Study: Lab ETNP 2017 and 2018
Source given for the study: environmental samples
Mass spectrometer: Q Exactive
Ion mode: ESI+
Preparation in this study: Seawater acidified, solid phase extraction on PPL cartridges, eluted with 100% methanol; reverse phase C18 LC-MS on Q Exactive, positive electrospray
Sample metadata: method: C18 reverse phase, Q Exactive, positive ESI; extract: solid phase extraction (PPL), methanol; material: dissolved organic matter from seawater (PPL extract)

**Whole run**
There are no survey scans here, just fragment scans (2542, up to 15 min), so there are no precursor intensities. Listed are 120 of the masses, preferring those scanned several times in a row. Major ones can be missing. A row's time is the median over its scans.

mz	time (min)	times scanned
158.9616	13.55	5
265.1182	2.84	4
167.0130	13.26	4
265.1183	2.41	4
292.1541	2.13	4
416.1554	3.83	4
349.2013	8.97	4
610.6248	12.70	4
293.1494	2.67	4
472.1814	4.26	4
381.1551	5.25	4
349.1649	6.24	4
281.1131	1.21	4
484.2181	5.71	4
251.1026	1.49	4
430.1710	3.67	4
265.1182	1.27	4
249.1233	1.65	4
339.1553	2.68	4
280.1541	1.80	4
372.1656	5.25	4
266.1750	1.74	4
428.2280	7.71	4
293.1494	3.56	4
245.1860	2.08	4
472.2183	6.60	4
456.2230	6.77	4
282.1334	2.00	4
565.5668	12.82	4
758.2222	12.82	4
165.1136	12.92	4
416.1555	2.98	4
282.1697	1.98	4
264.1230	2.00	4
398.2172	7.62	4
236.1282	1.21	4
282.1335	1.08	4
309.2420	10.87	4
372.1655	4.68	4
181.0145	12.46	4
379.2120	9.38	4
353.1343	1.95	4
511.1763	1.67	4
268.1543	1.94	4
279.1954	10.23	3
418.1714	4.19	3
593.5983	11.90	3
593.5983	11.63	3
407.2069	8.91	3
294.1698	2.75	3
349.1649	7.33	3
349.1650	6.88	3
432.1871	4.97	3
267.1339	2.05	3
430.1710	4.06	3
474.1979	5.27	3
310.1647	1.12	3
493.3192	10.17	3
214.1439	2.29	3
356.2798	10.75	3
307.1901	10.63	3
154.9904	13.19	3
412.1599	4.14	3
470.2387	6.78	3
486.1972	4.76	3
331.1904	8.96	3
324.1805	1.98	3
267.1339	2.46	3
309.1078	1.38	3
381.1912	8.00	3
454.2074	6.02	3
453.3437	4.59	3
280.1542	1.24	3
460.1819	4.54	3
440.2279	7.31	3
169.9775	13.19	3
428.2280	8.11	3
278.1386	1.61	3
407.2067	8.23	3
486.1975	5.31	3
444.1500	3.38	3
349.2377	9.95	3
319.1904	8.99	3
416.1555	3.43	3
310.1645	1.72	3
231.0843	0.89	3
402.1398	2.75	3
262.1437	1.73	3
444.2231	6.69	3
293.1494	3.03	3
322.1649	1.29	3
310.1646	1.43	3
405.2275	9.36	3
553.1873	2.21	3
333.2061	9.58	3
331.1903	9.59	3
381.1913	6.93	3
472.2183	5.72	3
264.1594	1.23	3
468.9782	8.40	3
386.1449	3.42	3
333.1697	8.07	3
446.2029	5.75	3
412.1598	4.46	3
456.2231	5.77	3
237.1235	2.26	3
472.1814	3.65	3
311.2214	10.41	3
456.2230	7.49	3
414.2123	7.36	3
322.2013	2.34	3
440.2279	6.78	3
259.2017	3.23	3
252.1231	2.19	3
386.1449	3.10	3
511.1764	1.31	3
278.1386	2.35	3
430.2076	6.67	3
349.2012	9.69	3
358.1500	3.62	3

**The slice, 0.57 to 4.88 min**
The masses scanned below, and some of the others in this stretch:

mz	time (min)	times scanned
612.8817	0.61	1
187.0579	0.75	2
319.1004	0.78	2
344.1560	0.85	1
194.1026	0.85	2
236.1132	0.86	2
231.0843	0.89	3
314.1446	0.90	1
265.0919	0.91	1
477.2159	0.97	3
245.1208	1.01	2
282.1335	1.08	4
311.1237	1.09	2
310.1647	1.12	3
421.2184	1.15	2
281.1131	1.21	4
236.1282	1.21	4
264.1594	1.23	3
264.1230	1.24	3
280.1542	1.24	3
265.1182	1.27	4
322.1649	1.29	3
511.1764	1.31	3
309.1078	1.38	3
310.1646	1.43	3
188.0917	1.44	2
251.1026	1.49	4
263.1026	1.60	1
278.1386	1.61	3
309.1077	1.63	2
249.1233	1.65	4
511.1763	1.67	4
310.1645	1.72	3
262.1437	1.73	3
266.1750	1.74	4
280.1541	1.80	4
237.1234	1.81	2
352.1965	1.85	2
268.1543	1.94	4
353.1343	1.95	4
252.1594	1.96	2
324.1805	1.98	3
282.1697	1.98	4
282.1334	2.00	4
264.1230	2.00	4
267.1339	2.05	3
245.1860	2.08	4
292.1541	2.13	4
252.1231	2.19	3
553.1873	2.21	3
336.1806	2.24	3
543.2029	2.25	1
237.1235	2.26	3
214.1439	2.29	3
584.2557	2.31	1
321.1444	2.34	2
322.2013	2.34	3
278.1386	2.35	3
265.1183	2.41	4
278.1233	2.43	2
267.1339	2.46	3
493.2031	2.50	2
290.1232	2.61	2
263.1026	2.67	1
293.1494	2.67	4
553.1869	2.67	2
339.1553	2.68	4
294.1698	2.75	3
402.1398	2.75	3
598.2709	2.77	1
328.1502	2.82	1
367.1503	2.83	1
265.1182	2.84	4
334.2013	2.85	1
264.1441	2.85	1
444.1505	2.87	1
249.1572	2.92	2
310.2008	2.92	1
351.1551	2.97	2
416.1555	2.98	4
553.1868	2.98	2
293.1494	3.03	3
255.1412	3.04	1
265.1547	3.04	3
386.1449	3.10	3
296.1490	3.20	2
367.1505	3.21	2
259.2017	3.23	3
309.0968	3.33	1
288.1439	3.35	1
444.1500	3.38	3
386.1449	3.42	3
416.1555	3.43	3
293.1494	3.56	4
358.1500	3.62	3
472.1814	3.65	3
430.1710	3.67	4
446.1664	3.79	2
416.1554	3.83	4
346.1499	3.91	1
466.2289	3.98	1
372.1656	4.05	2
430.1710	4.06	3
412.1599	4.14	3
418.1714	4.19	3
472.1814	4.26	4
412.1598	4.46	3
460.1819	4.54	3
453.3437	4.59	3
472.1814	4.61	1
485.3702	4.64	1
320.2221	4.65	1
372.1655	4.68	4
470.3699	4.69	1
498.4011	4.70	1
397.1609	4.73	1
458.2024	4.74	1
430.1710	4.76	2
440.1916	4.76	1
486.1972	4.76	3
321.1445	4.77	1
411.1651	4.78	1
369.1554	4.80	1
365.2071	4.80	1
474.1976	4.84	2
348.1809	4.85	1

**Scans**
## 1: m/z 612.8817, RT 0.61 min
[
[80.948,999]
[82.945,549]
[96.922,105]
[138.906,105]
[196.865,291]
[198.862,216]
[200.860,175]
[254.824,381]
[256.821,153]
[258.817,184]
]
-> Reads as inorganic or metal-containing ion.

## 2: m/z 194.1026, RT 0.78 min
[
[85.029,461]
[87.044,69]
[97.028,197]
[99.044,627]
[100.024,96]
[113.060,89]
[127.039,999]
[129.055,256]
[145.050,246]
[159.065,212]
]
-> Ion C7H16NO5+, likely [M+NH4]+ of C7H12O5; structure open.
Annotated peaks:
85.029 C4H5O2+
87.044 C4H7O2+ (loss of C3H9NO3)
97.028 C5H5O2+
99.044 C5H7O2+
113.060 C6H9O2+
127.039 C6H7O3+
129.055 C6H9O3+
145.050 C6H9O4+
159.065 C7H11O4+ (loss of H2O + NH3)

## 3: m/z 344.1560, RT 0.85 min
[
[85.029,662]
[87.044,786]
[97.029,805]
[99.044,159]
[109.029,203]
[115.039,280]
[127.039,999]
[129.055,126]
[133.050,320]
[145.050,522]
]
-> Ion C12H26NO10+, likely [M+NH4]+ of C12H22O10; structure open.
Annotated peaks:
85.029 C4H5O2+
87.044 C4H7O2+
97.029 C5H5O2+
99.044 C5H7O2+
109.029 C6H5O2+
115.039 C5H7O3+
127.039 C6H7O3+
129.055 C6H9O3+
133.050 C5H9O4+
145.050 C6H9O4+

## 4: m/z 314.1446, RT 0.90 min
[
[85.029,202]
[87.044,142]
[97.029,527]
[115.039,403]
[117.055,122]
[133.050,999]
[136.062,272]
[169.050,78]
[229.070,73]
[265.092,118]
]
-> Ion C11H24NO9+, likely [M+NH4]+ of C11H20O9; structure open. Class: Organooxygen compounds.
Annotated peaks:
85.029 C4H5O2+
87.044 C4H7O2+
97.029 C5H5O2+
115.039 C5H7O3+
117.055 C5H9O3+ (loss of C6H15NO6)
133.050 C5H9O4+ (loss of C6H15NO5)
169.050 C8H9O4+
229.070 C10H13O6+
265.092 C10H17O8+

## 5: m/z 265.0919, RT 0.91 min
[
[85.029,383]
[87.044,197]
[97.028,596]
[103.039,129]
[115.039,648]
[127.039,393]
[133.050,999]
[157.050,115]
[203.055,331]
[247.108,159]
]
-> The ion is C10H17O8+.
Annotated peaks:
85.029 C4H5O2+ (loss of C6H12O6)
87.044 C4H7O2+ (loss of C6H10O6)
97.028 C5H5O2+ (loss of C5H12O6)
103.039 C4H7O3+ (loss of C6H10O5)
115.039 C5H7O3+ (loss of C5H10O5)
127.039 C6H7O3+ (loss of C4H10O5)
133.050 C5H9O4+ (loss of C5H8O4)
157.050 C7H9O4+ (loss of C3H8O4)
203.055 C8H11O6+ (loss of C2H6O2)

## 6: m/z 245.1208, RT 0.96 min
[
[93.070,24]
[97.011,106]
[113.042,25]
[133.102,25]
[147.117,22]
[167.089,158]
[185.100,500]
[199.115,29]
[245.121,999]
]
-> The ion is best explained as C12H21O3S+.
Annotated peaks:
93.070 C7H9+ (loss of C5H12O3S)
97.011 C5H5S+ (loss of C7H16O3)
113.042 C6H9S+ (loss of C6H12O3)
133.102 C10H13+
147.117 C11H15+
167.089 C10H15S+ (loss of C2H6O3)
185.100 C10H17OS+ (loss of C2H4O2)
199.115 C11H19OS+ (loss of CH2O2)
245.121 C12H21O3S+ (precursor)

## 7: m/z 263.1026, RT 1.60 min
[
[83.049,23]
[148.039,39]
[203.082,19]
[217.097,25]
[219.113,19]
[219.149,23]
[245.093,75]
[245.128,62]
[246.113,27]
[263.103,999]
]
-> The ion is C13H15N2O4+.

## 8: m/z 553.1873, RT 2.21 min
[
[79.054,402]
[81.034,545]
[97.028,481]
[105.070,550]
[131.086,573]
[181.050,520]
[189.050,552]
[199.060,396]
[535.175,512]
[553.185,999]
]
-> Level 4: C21H32N2O15 | [M+H]+.
Annotated peaks:
79.054 C6H7+
81.034 C5H5O+
97.028 C5H5O2+
105.070 C8H9+
131.086 C10H11+
181.050 C9H9O4+
189.050 C6H9N2O5+
199.060 C9H11O5+
535.175 C21H31N2O14+ (loss of H2O)
553.185 C21H33N2O15+ (precursor)

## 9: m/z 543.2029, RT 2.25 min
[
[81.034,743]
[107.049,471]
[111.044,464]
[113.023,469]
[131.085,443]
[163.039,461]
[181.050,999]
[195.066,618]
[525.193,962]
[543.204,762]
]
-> Precursor loses H2O to 525.193. By mass alone: 131.085 C10H11+, 113.023 C5H5O3+, 111.044 C6H7O2+, 107.049 C7H7O+, 81.034 C5H5O+. Candidate ion formulas, none certain: C23H36NaO13+ 0.13; C33H27N4O4+ 0.08.

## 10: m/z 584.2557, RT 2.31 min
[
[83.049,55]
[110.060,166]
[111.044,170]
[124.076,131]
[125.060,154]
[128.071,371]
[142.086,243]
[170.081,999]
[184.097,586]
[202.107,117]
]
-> The ion is C24H42NO15+.
Annotated peaks:
83.049 C5H7O+
110.060 C6H8NO+
111.044 C6H7O2+
124.076 C7H10NO+
125.060 C7H9O2+
128.071 C6H10NO2+
142.086 C7H12NO2+
170.081 C8H12NO3+
184.097 C9H14NO3+
202.107 C9H16NO4+

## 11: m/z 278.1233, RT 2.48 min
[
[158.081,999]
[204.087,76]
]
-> The ion is C11H20NO7+.
Annotated peaks:
158.081 C7H12NO3+ (loss of C4H8O4)
204.087 C8H14NO5+ (loss of C3H6O2)

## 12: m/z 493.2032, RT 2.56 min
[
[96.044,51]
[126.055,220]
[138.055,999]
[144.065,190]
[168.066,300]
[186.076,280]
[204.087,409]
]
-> The ion is C20H33N2O12+.
Annotated peaks:
96.044 C5H6NO+
126.055 C6H8NO2+
138.055 C7H8NO2+
144.065 C6H10NO3+
168.066 C8H10NO3+
186.076 C8H12NO4+
204.087 C8H14NO5+

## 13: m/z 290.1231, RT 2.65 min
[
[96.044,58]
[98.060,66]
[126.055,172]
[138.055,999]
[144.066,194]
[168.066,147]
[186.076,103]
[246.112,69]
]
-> The ion is C12H20NO7+. Class: Organooxygen compounds.
Annotated peaks:
96.044 C5H6NO+ (loss of C7H14O6)
98.060 C5H8NO+ (loss of C7H12O6)
126.055 C6H8NO2+ (loss of C6H12O5)
138.055 C7H8NO2+ (loss of C5H12O5)
144.066 C6H10NO3+ (loss of C6H10O4)
168.066 C8H10NO3+ (loss of C4H10O4)
186.076 C8H12NO4+ (loss of C4H8O3)

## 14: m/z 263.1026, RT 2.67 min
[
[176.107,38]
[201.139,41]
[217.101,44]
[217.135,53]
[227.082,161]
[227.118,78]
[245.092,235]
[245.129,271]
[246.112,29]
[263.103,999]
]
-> Ion formula probably C13H15N2O4+. May be an in-source fragment.

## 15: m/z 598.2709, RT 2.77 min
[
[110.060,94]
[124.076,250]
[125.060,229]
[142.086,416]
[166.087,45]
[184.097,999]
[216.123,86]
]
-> Ion formula probably C25H44NO15+.
Annotated peaks:
110.060 C6H8NO+
124.076 C7H10NO+
125.060 C7H9O2+
142.086 C7H12NO2+
166.087 C9H12NO2+
184.097 C9H14NO3+
216.123 C10H18NO4+

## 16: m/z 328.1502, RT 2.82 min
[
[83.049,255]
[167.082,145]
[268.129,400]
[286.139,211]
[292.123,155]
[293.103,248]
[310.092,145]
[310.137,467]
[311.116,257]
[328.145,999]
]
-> Precursor loses C2H2O to 286.139, C2H4O2 to 268.129. By mass alone: 167.082 C8H11N2O2+, 83.049 C5H7O+.

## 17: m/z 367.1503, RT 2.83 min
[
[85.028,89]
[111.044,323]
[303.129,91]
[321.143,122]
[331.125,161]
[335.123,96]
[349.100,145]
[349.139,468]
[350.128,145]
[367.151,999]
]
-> Ion C17H23N2O7+, likely [M+H]+ of C17H22N2O7; structure open. A better scan would help confirm this.
Annotated peaks:
85.028 C4H5O2+
111.044 C6H7O2+
335.123 C16H19N2O6+ (loss of CH4O)
349.139 C17H21N2O6+ (loss of H2O)
367.151 C17H23N2O7+ (precursor)

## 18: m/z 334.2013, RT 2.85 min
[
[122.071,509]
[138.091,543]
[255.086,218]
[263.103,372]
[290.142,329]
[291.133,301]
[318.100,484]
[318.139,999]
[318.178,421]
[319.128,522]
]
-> Ion C19H28NO4+, likely [M+H]+ of C19H27NO4; structure open. Much of the strong signal is not assigned to this ion.

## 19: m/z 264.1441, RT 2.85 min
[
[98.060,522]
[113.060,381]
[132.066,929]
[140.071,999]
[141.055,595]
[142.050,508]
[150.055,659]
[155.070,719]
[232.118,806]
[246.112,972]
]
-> Ion C11H22NO6+, likely [M+H]+ of C11H21NO6; structure open.
Annotated peaks:
98.060 C5H8NO+ (loss of C6H14O5)
113.060 C6H9O2+ (loss of C5H13NO4)
132.066 C5H10NO3+ (loss of C6H12O3)
140.071 C7H10NO2+
141.055 C7H9O3+
142.050 C6H8NO3+
150.055 C8H8NO2+
155.070 C8H11O3+
232.118 C10H18NO5+ (loss of CH4O)

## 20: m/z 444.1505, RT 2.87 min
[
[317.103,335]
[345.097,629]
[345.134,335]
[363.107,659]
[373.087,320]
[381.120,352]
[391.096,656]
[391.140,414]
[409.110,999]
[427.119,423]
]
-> Ion C19H26NO11+, likely [M+NH4]+ of C19H22O11; structure open.

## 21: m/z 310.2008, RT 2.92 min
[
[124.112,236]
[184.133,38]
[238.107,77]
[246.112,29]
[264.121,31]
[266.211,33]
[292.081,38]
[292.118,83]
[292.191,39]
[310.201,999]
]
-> Ion formula probably C17H28NO4+. A better scan would help confirm this.
Annotated peaks:
124.112 C8H14N+ (loss of C9H14O4)
184.133 C10H18NO2+ (loss of C7H10O2)
238.107 C12H16NO4+ (loss of C5H12)
266.211 C16H28NO2+ (loss of CO2)
292.191 C17H26NO3+ (loss of H2O)
310.201 C17H28NO4+ (precursor)

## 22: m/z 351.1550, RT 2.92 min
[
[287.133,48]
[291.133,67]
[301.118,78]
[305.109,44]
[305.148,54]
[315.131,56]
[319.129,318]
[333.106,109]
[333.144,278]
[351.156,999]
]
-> Ion formula probably C17H23N2O6+.
Annotated peaks:
291.133 C15H19N2O4+ (loss of C2H4O2)
301.118 C16H17N2O4+
319.129 C16H19N2O5+ (loss of CH4O)
333.144 C17H21N2O5+ (loss of H2O)
351.156 C17H23N2O6+ (precursor)

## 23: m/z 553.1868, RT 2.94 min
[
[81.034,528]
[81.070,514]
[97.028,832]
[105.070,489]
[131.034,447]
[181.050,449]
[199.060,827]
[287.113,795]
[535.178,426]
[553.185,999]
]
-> Candidate ion formulas, none certain: C21H33N2O15+ 0.73. Top candidate: [M+H]+ of C21H32N2O15. Under C21H33N2O15+: peaks explained: 535.178 C21H31N2O14+, 287.113 C13H19O7+, 199.060 C9H11O5+, 181.050 C9H9O4+, 131.034 C5H7O4+, 105.070 C8H9+, 97.028 C5H5O2+, 81.070 C6H9+, 81.034 C5H5O+.

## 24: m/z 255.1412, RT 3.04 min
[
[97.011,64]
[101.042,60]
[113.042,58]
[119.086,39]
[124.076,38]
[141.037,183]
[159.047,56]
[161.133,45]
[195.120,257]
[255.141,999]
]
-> The ion is C14H23O2S+.
Annotated peaks:
97.011 C5H5S+ (loss of C9H18O2)
101.042 C5H9S+ (loss of C9H14O2)
113.042 C6H9S+ (loss of C8H14O2)
119.086 C9H11+ (loss of C5H12O2S)
141.037 C7H9OS+ (loss of C7H14O)
159.047 C7H11O2S+ (loss of C7H12)
161.133 C12H17+ (loss of C2H6O2S)
195.120 C12H19S+ (loss of C2H4O2)
255.141 C14H23O2S+ (precursor)

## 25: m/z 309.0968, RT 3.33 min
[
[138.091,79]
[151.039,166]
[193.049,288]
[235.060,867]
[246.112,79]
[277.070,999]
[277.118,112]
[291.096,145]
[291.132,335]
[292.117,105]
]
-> Ion C15H17O7+, likely [M+H]+ of C15H16O7; structure open.
Annotated peaks:
151.039 C8H7O3+ (loss of C7H10O4)
193.049 C10H9O4+ (loss of C5H8O3)
235.060 C12H11O5+ (loss of C3H6O2)
277.070 C14H13O6+ (loss of CH4O)

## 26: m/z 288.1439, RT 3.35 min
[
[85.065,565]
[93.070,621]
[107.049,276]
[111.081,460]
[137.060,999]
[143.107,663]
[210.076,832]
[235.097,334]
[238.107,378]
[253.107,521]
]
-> The ion is C13H22NO6+.
Annotated peaks:
85.065 C5H9O+
93.070 C7H9+ (loss of C6H13NO6)
107.049 C7H7O+ (loss of C6H15NO5)
111.081 C7H11O+ (loss of C6H11NO5)
137.060 C8H9O2+ (loss of C5H13NO4)
143.107 C8H15O2+ (loss of C5H7NO4)
210.076 C10H12NO4+
235.097 C13H15O4+ (loss of 2 H2O + NH3)
238.107 C12H16NO4+
253.107 C13H17O5+ (loss of H2O + NH3)

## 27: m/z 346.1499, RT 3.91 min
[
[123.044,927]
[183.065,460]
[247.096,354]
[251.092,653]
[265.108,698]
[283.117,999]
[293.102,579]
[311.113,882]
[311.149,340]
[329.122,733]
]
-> Ion C15H24NO8+, likely [M+NH4]+ of C15H20O8; structure open.
Annotated peaks:
123.044 C7H7O2+
183.065 C9H11O4+ (loss of C6H13NO4)
247.096 C14H15O4+
251.092 C13H15O5+
265.108 C14H17O5+
283.117 C14H19O6+ (loss of CH5NO2)
293.102 C15H17O6+ (loss of 2 H2O + NH3)
311.113 C15H19O7+ (loss of H2O + NH3)
329.122 C15H21O8+ (loss of NH3)

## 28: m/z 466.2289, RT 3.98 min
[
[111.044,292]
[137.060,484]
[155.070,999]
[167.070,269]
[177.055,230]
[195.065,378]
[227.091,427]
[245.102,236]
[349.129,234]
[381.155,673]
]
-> Ion C20H36NO11+, likely [M+NH4]+ of C20H32O11; structure open.
Annotated peaks:
111.044 C6H7O2+
137.060 C8H9O2+
155.070 C8H11O3+
167.070 C9H11O3+
177.055 C10H9O3+
195.065 C10H11O4+
227.091 C11H15O5+
245.102 C11H17O6+
349.129 C18H21O7+
381.155 C19H25O8+

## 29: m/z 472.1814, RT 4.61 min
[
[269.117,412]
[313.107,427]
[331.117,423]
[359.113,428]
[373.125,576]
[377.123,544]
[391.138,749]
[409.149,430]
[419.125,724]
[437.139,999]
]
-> Ion C21H30NO11+, likely [M+NH4]+ of C21H26O11; structure open.

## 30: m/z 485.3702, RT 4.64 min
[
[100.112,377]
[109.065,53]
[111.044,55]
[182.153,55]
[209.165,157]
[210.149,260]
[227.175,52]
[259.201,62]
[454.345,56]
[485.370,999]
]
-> Ion C25H49N4O5+, likely [M+H]+ of C25H48N4O5; structure open.
Annotated peaks:
100.112 C6H14N+
109.065 C7H9O+
111.044 C6H7O2+
182.153 C11H20NO+
209.165 C12H21N2O+
210.149 C12H20NO2+
227.175 C12H23N2O2+
259.201 C13H27N2O3+
485.370 C25H49N4O5+ (precursor)

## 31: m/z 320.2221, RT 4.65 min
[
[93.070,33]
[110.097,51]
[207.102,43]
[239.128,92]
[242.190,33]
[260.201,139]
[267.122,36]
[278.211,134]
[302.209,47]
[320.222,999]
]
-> Ion C19H30NO3+, likely [M+H]+ of C19H29NO3; structure open.
Annotated peaks:
93.070 C7H9+
110.097 C7H12N+
207.102 C12H15O3+ (loss of C7H15N)
242.190 C17H24N+ (loss of C2H6O3)
260.201 C17H26NO+ (loss of C2H4O2)
278.211 C17H28NO2+ (loss of C2H2O)
320.222 C19H30NO3+ (precursor)

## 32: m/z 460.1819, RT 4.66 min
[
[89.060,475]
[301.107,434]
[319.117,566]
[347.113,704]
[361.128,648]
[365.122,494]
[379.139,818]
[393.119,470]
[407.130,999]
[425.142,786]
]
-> Ion C20H30NO11+, likely [M+NH4]+ of C20H26O11; structure open.
Annotated peaks:
89.060 C4H9O2+
301.107 C17H17O5+
319.117 C17H19O6+
347.113 C18H19O7+
361.128 C19H21O7+
365.122 C18H21O8+
379.139 C19H23O8+
393.119 C19H21O9+

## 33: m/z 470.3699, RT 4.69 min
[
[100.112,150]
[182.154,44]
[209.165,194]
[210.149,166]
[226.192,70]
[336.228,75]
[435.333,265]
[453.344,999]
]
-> Tentatively O=C1CCCCC(=O)NCCCCCCNC(=O)CCCCC(=O)NCCCCCCN1 (C24H44N4O4, [M+NH4]+).
Annotated peaks:
100.112 C6H14N+
182.154 C11H20NO+
209.165 C12H21N2O+
210.149 C12H20NO2+
226.192 C12H24N3O+
435.333 C24H43N4O3+ (loss of H2O + NH3)
453.344 C24H45N4O4+ (loss of NH3)
Possible structures for C24H44N4O4 [M+NH4]+ (probability):
O=C1CCCCC(=O)NCCCCCCNC(=O)CCCCC(=O)NCCCCCCN1 (0.68)
not listed (0.32)

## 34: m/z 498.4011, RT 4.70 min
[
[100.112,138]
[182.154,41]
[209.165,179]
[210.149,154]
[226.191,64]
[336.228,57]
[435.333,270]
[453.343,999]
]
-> Ion formula probably C25H56NO8+. This spectrum alone may not be enough to confirm it.
Annotated peaks:
182.154 C11H20NO+
210.149 C12H20NO2+
435.333 C23H47O7+
453.343 C23H49O8+ (loss of C2H7N)
Possible structures for C25H52O8 [M+NH4]+ (probability):
CCCCCCCCCCCOCCOCCOCCOCCOCCOCCOCCO (0.29)
not listed (0.71)

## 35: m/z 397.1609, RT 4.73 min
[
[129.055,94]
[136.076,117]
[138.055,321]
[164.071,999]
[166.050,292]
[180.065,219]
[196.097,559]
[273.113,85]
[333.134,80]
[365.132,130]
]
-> Likely calcium adduct ion: CaC12H29N4O8+.

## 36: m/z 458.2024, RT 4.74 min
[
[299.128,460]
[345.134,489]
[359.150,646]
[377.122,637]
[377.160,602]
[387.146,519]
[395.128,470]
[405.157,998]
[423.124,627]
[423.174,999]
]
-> The ion is C21H32NO10+.

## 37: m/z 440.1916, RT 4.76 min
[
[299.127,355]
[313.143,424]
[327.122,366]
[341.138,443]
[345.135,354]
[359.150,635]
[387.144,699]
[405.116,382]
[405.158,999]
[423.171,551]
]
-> Ion C21H30NO9+, likely [M+NH4]+ of C21H26O9; structure open.
Annotated peaks:
299.127 C18H19O4+
313.143 C19H21O4+
327.122 C19H19O5+
341.138 C20H21O5+
359.150 C20H23O6+
387.144 C21H23O7+ (loss of 2 H2O + NH3)

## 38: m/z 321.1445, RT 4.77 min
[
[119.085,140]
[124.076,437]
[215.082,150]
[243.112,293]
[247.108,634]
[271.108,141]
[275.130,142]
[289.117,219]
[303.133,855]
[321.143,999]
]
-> Ion formula probably C16H21N2O5+.
Annotated peaks:
119.085 C9H11+
124.076 C7H10NO+ (loss of C9H11NO4)
215.082 C12H11N2O2+ (loss of C4H10O3)
247.108 C13H15N2O3+ (loss of C3H6O2)
271.108 C15H15N2O3+
321.143 C16H21N2O5+ (precursor)

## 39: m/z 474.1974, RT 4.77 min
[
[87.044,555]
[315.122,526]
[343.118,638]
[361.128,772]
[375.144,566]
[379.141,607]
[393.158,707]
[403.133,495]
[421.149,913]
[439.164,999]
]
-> The ion is C21H32NO11+.
Annotated peaks:
87.044 C4H7O2+
315.122 C18H19O5+
343.118 C19H19O6+
361.128 C19H21O7+
375.144 C20H23O7+
421.149 C21H25O9+ (loss of 2 H2O + NH3)

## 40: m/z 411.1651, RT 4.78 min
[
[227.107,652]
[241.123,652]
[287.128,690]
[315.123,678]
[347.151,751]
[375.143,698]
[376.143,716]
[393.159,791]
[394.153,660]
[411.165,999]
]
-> Ion C20H27O9+, likely [M+H]+ of C20H26O9; structure open.
Annotated peaks:
227.107 C15H15O2+ (loss of C5H12O7)
241.123 C16H17O2+ (loss of C4H10O7)
287.128 C17H19O4+ (loss of C3H8O5)
315.123 C18H19O5+
375.143 C20H23O7+ (loss of 2 H2O)
411.165 C20H27O9+ (precursor)

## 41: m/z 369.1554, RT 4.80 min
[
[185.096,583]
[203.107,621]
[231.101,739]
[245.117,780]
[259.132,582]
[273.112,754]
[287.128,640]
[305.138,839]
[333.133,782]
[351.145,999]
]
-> Ion C18H25O8+, likely [M+H]+ of C18H24O8; structure open.
Annotated peaks:
185.096 C13H13O+ (loss of C5H12O7)
203.107 C13H15O2+ (loss of C5H10O6)
231.101 C14H15O3+ (loss of C4H10O5)
245.117 C15H17O3+ (loss of C3H8O5)
259.132 C16H19O3+ (loss of C2H6O5)
273.112 C16H17O4+
287.128 C17H19O4+
305.138 C17H21O5+ (loss of CH2O2 + H2O)
333.133 C18H21O6+ (loss of 2 H2O)
351.145 C18H23O7+ (loss of H2O)

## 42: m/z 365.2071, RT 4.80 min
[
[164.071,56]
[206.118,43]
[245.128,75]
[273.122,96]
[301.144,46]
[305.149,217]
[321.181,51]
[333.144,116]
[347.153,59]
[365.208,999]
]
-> The ion is C19H29N2O5+. A better scan would help confirm this.
Annotated peaks:
164.071 C9H10NO2+
206.118 C12H16NO2+ (loss of C7H13NO3)
245.128 C14H17N2O2+ (loss of C5H12O3)
301.144 C18H21O4+
305.149 C16H21N2O4+ (loss of C3H8O)
321.181 C17H25N2O4+ (loss of C2H4O)
365.208 C19H29N2O5+ (precursor)

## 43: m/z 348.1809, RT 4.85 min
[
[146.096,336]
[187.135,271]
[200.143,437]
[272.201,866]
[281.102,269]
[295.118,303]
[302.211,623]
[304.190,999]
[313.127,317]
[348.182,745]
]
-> Ion formula probably C19H26NO5+. A better scan would help confirm this.
Annotated peaks:
146.096 C10H12N+
187.135 C13H17N+•
200.143 C14H18N+ (loss of C5H8O5)
304.190 C18H26NO3+ (loss of CO2)
348.182 C19H26NO5+ (precursor)

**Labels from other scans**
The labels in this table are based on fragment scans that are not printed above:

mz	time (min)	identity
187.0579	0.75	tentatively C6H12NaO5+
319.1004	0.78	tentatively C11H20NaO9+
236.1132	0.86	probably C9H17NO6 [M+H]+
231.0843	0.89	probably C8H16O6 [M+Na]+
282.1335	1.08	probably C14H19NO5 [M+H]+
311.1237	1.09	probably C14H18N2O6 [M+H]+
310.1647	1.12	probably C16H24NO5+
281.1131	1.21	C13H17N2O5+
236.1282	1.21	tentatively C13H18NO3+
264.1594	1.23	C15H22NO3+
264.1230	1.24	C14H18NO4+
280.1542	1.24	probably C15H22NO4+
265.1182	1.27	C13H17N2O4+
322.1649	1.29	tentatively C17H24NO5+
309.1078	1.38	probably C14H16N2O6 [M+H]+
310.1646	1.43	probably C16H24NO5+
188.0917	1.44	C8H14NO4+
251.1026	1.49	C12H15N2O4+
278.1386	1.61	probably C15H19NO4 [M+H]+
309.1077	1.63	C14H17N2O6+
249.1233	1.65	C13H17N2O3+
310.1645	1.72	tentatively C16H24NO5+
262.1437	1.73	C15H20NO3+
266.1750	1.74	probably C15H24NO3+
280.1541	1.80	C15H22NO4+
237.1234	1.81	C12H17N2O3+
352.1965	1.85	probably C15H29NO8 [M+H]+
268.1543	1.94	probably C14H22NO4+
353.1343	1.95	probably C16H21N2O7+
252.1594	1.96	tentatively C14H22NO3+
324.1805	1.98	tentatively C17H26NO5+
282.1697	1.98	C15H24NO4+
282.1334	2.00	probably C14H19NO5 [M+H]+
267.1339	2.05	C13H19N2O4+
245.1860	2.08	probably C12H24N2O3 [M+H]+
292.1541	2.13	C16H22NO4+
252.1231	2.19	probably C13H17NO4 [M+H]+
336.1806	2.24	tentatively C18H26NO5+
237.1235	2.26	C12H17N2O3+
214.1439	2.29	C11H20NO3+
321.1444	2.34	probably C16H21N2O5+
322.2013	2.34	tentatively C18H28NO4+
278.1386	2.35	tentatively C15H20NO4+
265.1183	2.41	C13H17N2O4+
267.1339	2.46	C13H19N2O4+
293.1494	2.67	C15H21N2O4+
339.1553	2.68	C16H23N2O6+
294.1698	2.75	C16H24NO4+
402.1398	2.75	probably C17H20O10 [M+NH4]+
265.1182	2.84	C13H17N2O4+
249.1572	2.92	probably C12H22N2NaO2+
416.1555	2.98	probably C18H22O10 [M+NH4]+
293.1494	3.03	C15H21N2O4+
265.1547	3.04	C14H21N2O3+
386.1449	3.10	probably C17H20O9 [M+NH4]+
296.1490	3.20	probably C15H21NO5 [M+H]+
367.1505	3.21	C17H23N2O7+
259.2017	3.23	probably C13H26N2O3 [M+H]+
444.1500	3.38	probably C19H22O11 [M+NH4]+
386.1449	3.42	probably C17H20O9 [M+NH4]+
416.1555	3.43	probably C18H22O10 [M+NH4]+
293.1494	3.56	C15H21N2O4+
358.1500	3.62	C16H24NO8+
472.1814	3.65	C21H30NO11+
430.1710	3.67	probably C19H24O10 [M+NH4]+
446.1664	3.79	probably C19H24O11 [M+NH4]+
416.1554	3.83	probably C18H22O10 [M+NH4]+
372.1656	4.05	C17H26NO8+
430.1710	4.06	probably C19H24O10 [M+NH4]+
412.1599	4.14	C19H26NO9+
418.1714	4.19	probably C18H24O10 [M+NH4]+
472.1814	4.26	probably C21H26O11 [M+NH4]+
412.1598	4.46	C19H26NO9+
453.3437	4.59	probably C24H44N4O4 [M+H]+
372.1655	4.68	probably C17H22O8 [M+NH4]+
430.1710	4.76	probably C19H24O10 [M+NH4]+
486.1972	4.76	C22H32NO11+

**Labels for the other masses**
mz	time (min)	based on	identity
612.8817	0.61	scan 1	probably an inorganic or metal-containing ion
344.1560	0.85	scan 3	probably C12H22O10 [M+NH4]+
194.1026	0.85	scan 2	probably C7H12O5 [M+NH4]+
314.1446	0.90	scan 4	probably C11H20O9 [M+NH4]+
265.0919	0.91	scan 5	C10H17O8+
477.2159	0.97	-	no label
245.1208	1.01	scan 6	C12H21O3S+
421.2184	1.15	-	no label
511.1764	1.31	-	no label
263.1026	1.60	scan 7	probably C13H15N2O4+
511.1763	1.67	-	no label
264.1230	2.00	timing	probably [M+H-H2O]+ of the molecule that gives 282.1334 (C14H19NO5)
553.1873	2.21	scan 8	probably C21H32N2O15 [M+H]+
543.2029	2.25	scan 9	no label
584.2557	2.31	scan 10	C24H42NO15+
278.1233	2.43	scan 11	C11H20NO7+
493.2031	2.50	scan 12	C20H33N2O12+
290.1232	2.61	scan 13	C12H20NO7+
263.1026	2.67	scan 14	tentatively C13H15N2O4+
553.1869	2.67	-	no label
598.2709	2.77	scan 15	tentatively C25H44NO15+
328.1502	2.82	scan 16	no label
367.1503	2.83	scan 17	probably C17H22N2O7 [M+H]+
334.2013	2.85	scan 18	probably C19H27NO4 [M+H]+ (the spectrum may be mixed)
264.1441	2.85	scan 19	probably C11H21NO6 [M+H]+
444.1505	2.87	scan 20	probably C19H22O11 [M+NH4]+
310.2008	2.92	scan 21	tentatively C17H28NO4+
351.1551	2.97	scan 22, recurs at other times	tentatively C17H23N2O6+ (perhaps background, or a peak's tail)
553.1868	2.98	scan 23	no label
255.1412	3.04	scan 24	C14H23O2S+
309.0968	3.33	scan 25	probably C15H16O7 [M+H]+
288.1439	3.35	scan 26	C13H22NO6+
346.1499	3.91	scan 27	probably C15H20O8 [M+NH4]+
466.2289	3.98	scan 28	probably C20H32O11 [M+NH4]+
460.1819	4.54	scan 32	probably C20H26O11 [M+NH4]+
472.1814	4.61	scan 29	probably C21H26O11 [M+NH4]+
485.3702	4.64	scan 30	probably C25H48N4O5 [M+H]+
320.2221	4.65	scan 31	probably C19H29NO3 [M+H]+
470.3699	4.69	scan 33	tentatively O=C1CCCCC(=O)NCCCCCCNC(=O)CCCCC(=O)NCCCCCCN1, C24H44N4O4 [M+NH4]+, usually a lab contaminant
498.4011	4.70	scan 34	tentatively C25H56NO8+
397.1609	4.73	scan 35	probably a calcium adduct ion
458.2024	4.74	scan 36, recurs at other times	probably C21H32NO10+ (perhaps background, or a peak's tail)
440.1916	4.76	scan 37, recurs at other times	probably C21H26O9 [M+NH4]+ (perhaps background, or a peak's tail)
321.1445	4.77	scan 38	tentatively C16H21N2O5+
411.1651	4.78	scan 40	probably C20H26O9 [M+H]+
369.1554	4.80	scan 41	probably C18H24O8 [M+H]+
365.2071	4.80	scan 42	probably C19H29N2O5+
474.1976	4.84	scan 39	C21H32NO11+
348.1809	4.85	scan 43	tentatively C19H26NO5+

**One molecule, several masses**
- At 2.00 min, 2 masses probably come from one molecule, C14H19NO5: 282.1334 [M+H]+ and 264.1230 [M+H-H2O]+.